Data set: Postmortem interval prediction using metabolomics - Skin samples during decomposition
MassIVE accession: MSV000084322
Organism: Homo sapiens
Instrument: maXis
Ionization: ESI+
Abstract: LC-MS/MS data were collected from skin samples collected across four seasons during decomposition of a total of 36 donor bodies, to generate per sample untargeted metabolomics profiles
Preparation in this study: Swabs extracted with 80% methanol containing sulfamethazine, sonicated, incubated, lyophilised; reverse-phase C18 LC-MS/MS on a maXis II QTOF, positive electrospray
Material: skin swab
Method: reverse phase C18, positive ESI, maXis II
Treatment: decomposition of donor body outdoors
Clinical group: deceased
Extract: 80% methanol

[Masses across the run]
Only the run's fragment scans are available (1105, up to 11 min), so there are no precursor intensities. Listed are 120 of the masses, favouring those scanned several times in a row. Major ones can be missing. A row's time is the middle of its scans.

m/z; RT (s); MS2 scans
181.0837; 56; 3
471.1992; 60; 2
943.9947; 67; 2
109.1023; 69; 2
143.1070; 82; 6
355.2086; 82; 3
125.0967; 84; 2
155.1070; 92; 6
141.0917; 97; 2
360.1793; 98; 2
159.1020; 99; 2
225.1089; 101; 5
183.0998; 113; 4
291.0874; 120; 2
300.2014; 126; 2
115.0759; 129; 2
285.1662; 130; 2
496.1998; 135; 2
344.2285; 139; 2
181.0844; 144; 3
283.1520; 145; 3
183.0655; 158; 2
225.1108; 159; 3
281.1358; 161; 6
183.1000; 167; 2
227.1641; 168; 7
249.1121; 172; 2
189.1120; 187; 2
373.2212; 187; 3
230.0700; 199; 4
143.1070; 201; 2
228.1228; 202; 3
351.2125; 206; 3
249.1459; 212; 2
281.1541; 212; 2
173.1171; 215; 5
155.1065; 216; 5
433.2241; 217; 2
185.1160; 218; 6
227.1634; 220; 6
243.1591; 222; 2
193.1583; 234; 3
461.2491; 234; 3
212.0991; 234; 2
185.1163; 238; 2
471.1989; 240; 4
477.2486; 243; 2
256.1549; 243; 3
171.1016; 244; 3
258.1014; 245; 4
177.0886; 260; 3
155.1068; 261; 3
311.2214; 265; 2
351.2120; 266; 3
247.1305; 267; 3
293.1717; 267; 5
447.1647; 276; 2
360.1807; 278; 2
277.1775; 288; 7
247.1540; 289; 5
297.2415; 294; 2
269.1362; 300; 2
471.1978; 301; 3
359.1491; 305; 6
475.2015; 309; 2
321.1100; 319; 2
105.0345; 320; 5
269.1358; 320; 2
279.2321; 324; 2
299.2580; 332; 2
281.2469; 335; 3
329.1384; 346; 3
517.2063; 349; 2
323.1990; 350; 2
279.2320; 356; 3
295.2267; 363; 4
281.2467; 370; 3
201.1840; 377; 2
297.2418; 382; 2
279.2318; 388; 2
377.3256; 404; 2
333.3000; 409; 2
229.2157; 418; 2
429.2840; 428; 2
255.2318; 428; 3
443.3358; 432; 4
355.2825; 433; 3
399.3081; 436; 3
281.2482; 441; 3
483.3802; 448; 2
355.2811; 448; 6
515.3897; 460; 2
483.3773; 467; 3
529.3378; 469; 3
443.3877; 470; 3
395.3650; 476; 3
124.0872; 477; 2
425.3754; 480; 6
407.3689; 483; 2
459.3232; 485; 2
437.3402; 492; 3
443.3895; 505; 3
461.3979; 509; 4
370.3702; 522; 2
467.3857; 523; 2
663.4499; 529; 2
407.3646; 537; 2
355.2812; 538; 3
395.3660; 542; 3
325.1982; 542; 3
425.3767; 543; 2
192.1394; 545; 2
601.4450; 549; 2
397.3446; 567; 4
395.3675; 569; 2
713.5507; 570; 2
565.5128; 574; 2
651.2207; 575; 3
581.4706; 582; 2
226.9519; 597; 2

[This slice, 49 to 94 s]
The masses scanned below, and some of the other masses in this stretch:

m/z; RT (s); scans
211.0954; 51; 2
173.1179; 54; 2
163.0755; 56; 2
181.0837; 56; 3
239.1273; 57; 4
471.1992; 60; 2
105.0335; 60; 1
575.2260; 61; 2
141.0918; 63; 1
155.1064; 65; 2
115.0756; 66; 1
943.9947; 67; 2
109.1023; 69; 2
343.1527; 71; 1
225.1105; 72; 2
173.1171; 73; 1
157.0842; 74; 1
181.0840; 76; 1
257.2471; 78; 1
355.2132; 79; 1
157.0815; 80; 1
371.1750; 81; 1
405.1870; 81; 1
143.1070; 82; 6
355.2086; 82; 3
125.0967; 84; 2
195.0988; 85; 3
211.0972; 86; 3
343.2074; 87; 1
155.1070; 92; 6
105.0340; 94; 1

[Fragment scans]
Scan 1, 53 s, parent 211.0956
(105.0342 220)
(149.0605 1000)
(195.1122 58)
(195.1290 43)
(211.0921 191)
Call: [M+H]+ of C11H14O4, probably 2-(2-Hydroxyethoxy)ethyl benzoate, O=C(OCCOCCO)c1ccccc1. Class: Benzene and substituted derivatives.
Ranked candidates for C11H14O4 [M+H]+: 2-(2-Hydroxyethoxy)ethyl benzoate, O=C(OCCOCCO)c1ccccc1: 0.74; none of these: 0.26
Peak formulas, by exact mass: 105.0342: C7H5O+ benzoyl; 149.0605: C9H9O2+ (piece *CCOC(=O)c1ccccc1)

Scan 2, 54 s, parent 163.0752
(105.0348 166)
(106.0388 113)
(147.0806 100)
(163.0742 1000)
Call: C10H11O2+; most likely C10H10O2 as [M+H]+. No structure assigned.

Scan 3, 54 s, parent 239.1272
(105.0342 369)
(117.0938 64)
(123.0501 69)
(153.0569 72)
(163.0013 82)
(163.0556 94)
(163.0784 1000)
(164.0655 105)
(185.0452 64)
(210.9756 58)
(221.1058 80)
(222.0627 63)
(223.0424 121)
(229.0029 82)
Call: The ion is C13H19O4+. This scan alone may not settle the call. Much of the strong signal is not assigned to this ion.

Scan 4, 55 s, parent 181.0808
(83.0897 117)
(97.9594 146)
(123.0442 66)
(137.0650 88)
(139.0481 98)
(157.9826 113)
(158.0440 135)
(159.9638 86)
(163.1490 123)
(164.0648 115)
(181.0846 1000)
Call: Tentative composition C8H14NaO3+. This ion alone may not settle the call.

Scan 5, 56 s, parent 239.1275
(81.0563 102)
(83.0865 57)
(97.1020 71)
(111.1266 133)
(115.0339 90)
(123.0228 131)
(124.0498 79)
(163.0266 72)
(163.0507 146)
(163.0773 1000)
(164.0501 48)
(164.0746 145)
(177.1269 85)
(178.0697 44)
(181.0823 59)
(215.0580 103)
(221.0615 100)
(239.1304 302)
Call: The ion is C13H19O4+. This scan alone may not settle the call. Much of the strong signal is not assigned to this ion.

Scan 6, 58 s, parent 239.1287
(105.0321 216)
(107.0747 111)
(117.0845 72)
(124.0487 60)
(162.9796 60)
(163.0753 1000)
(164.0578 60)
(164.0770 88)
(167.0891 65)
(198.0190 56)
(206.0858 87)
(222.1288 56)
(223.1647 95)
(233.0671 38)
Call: C13H19O4+; most likely C13H18O4 as [M+H]+. No structure assigned. This scan alone may not settle the call.
Ranked candidates for C13H18O4 [M+H]+: 1-(2-hydroxypropoxy)propan-2-yl benzoate, CC(O)COCC(C)OC(=O)c1ccccc1: 0.17; 1-(1-hydroxypropan-2-yloxy)propan-2-yl benzoate, CC(CO)OCC(C)OC(=O)c1ccccc1: 0.08; 2-(2-hydroxypropoxy)propyl benzoate, CC(O)COC(C)COC(=O)c1ccccc1: 0.08; 3-(3-hydroxypropoxy)propyl benzoate, O=C(OCCCOCCCO)c1ccccc1: 0.05; 2-(1-hydroxypropan-2-yloxy)propyl benzoate, CC(CO)OC(C)COC(=O)c1ccccc1: 0.04; none of these: 0.58
Peak formulas, by exact mass: 105.0321: C7H5O+ loss of C6H14O3; 163.0753: C10H11O2+ loss of C3H8O2

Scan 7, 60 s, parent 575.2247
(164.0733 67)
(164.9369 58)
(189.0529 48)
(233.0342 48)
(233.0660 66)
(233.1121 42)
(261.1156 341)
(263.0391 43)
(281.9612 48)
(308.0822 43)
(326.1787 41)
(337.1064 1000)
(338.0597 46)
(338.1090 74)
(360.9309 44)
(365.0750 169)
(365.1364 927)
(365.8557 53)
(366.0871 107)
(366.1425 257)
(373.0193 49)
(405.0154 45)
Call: C31H36NaO9+; most likely C31H36O9 as [M+Na]+. No structure assigned.
Peak formulas, by exact mass: 233.0660: C9H13O7+

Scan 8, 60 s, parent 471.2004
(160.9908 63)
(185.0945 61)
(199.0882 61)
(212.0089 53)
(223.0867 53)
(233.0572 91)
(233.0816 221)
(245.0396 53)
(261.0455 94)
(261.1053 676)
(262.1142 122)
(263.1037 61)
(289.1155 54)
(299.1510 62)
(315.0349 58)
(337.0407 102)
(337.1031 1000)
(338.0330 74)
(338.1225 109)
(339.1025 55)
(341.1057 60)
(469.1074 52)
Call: C24H32NaO8+; most likely C24H32O8 as [M+Na]+. No structure assigned. This scan alone may not settle the call.
Peak formulas, by exact mass: 233.0816: C13H13O4+; 263.1037: C16H16NaO2+; 299.1510: C15H23O6+ loss of C9H9NaO2; 337.1031: C18H18NaO5+ loss of C6H14O3

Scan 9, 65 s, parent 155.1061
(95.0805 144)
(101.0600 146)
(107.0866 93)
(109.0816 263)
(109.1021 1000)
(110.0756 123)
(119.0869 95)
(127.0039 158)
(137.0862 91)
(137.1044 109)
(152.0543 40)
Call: The ion is C9H15O2+.
Peak formulas, by exact mass: 101.0600: C5H9O2+ loss of C4H6; 107.0866: C8H11+ loss of CH4O2; 109.1021: C8H13+ loss of CH2O2; 119.0869: C9H11+ loss of 2 H2O

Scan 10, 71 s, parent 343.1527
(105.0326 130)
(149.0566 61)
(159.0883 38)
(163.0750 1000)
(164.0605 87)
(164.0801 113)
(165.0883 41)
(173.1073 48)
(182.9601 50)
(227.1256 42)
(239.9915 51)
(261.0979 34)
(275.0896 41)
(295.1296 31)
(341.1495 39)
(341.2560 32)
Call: [M+H]+ of C20H22O5; best candidate, uncertain: Di(propylene glycol) dibenzoate, CC(COCC(C)OC(=O)c1ccccc1)OC(=O)c1ccccc1. This scan alone may not settle the call.
Ranked candidates for C20H22O5 [M+H]+: Di(propylene glycol) dibenzoate, CC(COCC(C)OC(=O)c1ccccc1)OC(=O)c1ccccc1: 0.59; 2-(2-benzoyloxypropoxy)propyl benzoate, CC(COC(=O)c1ccccc1)OCC(C)OC(=O)c1ccccc1: 0.07; 3-(3-benzoyloxypropoxy)propyl benzoate, O=C(OCCCOCCCOC(=O)c1ccccc1)c1ccccc1: 0.05; none of these: 0.29
Peak formulas, by exact mass: 105.0326: C7H5O+; 163.0750: C10H11O2+ loss of C10H12O3; 227.1256: C12H19O4+ loss of C8H4O; 275.0896: C15H15O5+ loss of C5H8

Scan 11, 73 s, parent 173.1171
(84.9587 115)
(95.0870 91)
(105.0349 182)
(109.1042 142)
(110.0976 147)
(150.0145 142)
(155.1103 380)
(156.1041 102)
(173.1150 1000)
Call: Fragments with one fitting formula: 110.0976 C7H12N+, 95.0870 C7H11+.

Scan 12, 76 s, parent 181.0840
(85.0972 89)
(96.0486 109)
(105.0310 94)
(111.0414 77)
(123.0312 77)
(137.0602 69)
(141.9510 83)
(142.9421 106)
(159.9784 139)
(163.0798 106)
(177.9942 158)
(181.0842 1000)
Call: Tentative composition C10H13O3+. This scan alone may not settle the call.

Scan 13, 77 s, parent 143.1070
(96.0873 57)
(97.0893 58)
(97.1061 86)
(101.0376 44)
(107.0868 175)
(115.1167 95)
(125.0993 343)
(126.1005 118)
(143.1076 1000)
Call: The ion is C8H15O2+. This scan alone may not settle the call.

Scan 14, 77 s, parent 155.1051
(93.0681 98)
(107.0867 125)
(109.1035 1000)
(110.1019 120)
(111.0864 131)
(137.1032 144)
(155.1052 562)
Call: Tentative composition C9H15O2+. This scan alone may not settle the call.

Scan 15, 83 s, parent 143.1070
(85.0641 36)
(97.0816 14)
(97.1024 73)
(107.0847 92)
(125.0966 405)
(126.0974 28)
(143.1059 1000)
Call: C8H15O2+; most likely C8H14O2 as [M+H]+. No structure assigned. Class: Lactones.
Ranked candidates for C8H14O2 [M+H]+: CCCC1CCCC(=O)O1: 0.21; gamma-Octanolactone, CCCCC1CCC(=O)O1: 0.12; none of these: 0.67
Peak formulas, by exact mass: 85.0641: C5H9O+ loss of C3H6O; 97.1024: C7H13+ loss of CH2O2; 107.0847: C8H11+ loss of 2 H2O; 125.0966: C8H13O+ loss of H2O; 143.1059: C8H15O2+ (precursor)

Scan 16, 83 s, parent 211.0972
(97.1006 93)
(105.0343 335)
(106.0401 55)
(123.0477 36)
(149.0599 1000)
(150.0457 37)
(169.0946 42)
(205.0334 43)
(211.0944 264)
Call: [M+H]+ of C11H14O4, probably 2-(2-Hydroxyethoxy)ethyl benzoate, O=C(OCCOCCO)c1ccccc1. Class: Benzene and substituted derivatives.
Ranked candidates for C11H14O4 [M+H]+: 2-(2-Hydroxyethoxy)ethyl benzoate, O=C(OCCOCCO)c1ccccc1: 0.74; none of these: 0.26
Peak formulas, by exact mass: 97.1006: C7H13+ loss of C4H2O4; 105.0343: C7H5O+ benzoyl; 149.0599: C9H9O2+ (piece *CCOC(=O)c1ccccc1); 211.0944: C11H15O4+ (precursor)

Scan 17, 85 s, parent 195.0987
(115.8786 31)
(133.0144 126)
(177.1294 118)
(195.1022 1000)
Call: Tentative composition C11H15O3+. This scan alone may not settle the call.

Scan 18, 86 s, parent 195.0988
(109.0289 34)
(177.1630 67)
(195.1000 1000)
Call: Tentative composition C11H15O3+. This scan alone may not settle the call.

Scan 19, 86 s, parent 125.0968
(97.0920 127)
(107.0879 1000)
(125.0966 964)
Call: Tentative composition C8H13O+. This scan alone may not settle the call.

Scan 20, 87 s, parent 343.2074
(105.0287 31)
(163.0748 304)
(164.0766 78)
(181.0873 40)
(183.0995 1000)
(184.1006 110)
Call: The ion is C16H32NaO6+.
Peak formulas, by exact mass: 181.0873: C10H13O3+; 183.0995: C8H16NaO3+ loss of C8H16O3

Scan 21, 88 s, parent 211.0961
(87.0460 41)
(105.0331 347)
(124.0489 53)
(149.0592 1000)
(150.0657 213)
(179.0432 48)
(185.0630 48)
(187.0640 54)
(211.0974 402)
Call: [M+H]+ of C11H14O4, probably 2-(2-Hydroxyethoxy)ethyl benzoate, O=C(OCCOCCO)c1ccccc1. Class: Benzene and substituted derivatives.
Ranked candidates for C11H14O4 [M+H]+: 2-(2-Hydroxyethoxy)ethyl benzoate, O=C(OCCOCCO)c1ccccc1: 0.75; none of these: 0.25
Peak formulas, by exact mass: 105.0331: C7H5O+ benzoyl; 149.0592: C9H9O2+ (piece *CCOC(=O)c1ccccc1); 211.0974: C11H15O4+ (precursor)

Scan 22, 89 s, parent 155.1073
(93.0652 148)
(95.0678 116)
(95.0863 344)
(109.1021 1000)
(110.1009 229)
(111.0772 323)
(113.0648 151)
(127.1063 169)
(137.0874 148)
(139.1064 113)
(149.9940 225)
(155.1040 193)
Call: C9H15O2+; most likely C9H14O2 as [M+H]+. No structure assigned.

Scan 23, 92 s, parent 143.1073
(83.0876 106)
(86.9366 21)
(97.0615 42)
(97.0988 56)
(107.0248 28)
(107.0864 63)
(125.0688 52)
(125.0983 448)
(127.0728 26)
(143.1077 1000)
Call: The ion is C8H15O2+. This scan alone may not settle the call.

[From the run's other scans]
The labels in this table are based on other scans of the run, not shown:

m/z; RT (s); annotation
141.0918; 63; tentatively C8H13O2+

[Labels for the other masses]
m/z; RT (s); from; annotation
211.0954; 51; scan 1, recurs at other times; likely 2-(2-Hydroxyethoxy)ethyl benzoate, C11H14O4 [M+H]+, usually a lab contaminant (perhaps background, or a peak's tail)
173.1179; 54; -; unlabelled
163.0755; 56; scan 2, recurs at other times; probably C10H10O2 [M+H]+ (perhaps background, or a peak's tail)
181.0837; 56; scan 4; tentatively C8H14NaO3+
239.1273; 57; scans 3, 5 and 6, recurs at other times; probably C13H18O4 [M+H]+ (perhaps background, or a peak's tail)
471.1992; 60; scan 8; probably C24H32O8 [M+Na]+
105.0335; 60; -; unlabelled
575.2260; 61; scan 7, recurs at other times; probably C31H36O9 [M+Na]+ (perhaps background, or a peak's tail)
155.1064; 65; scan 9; C9H15O2+
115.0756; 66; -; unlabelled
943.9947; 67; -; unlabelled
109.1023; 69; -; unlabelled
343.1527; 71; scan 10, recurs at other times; tentatively Di(propylene glycol) dibenzoate, C20H22O5 [M+H]+, usually a lab contaminant (perhaps background, or a peak's tail)
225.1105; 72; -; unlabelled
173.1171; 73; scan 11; unlabelled
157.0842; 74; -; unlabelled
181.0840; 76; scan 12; tentatively C10H13O3+
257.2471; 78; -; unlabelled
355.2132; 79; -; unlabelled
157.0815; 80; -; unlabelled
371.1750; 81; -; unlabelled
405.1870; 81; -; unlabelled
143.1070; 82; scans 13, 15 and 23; probably C8H14O2 [M+H]+
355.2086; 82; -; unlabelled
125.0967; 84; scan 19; tentatively C8H13O+
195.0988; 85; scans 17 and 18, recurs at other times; tentatively C11H15O3+ (perhaps background, or a peak's tail)
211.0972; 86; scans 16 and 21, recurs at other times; likely 2-(2-Hydroxyethoxy)ethyl benzoate, C11H14O4 [M+H]+, usually a lab contaminant (perhaps background, or a peak's tail)
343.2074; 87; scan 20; C16H32NaO6+
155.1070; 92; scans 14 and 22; probably C9H14O2 [M+H]+
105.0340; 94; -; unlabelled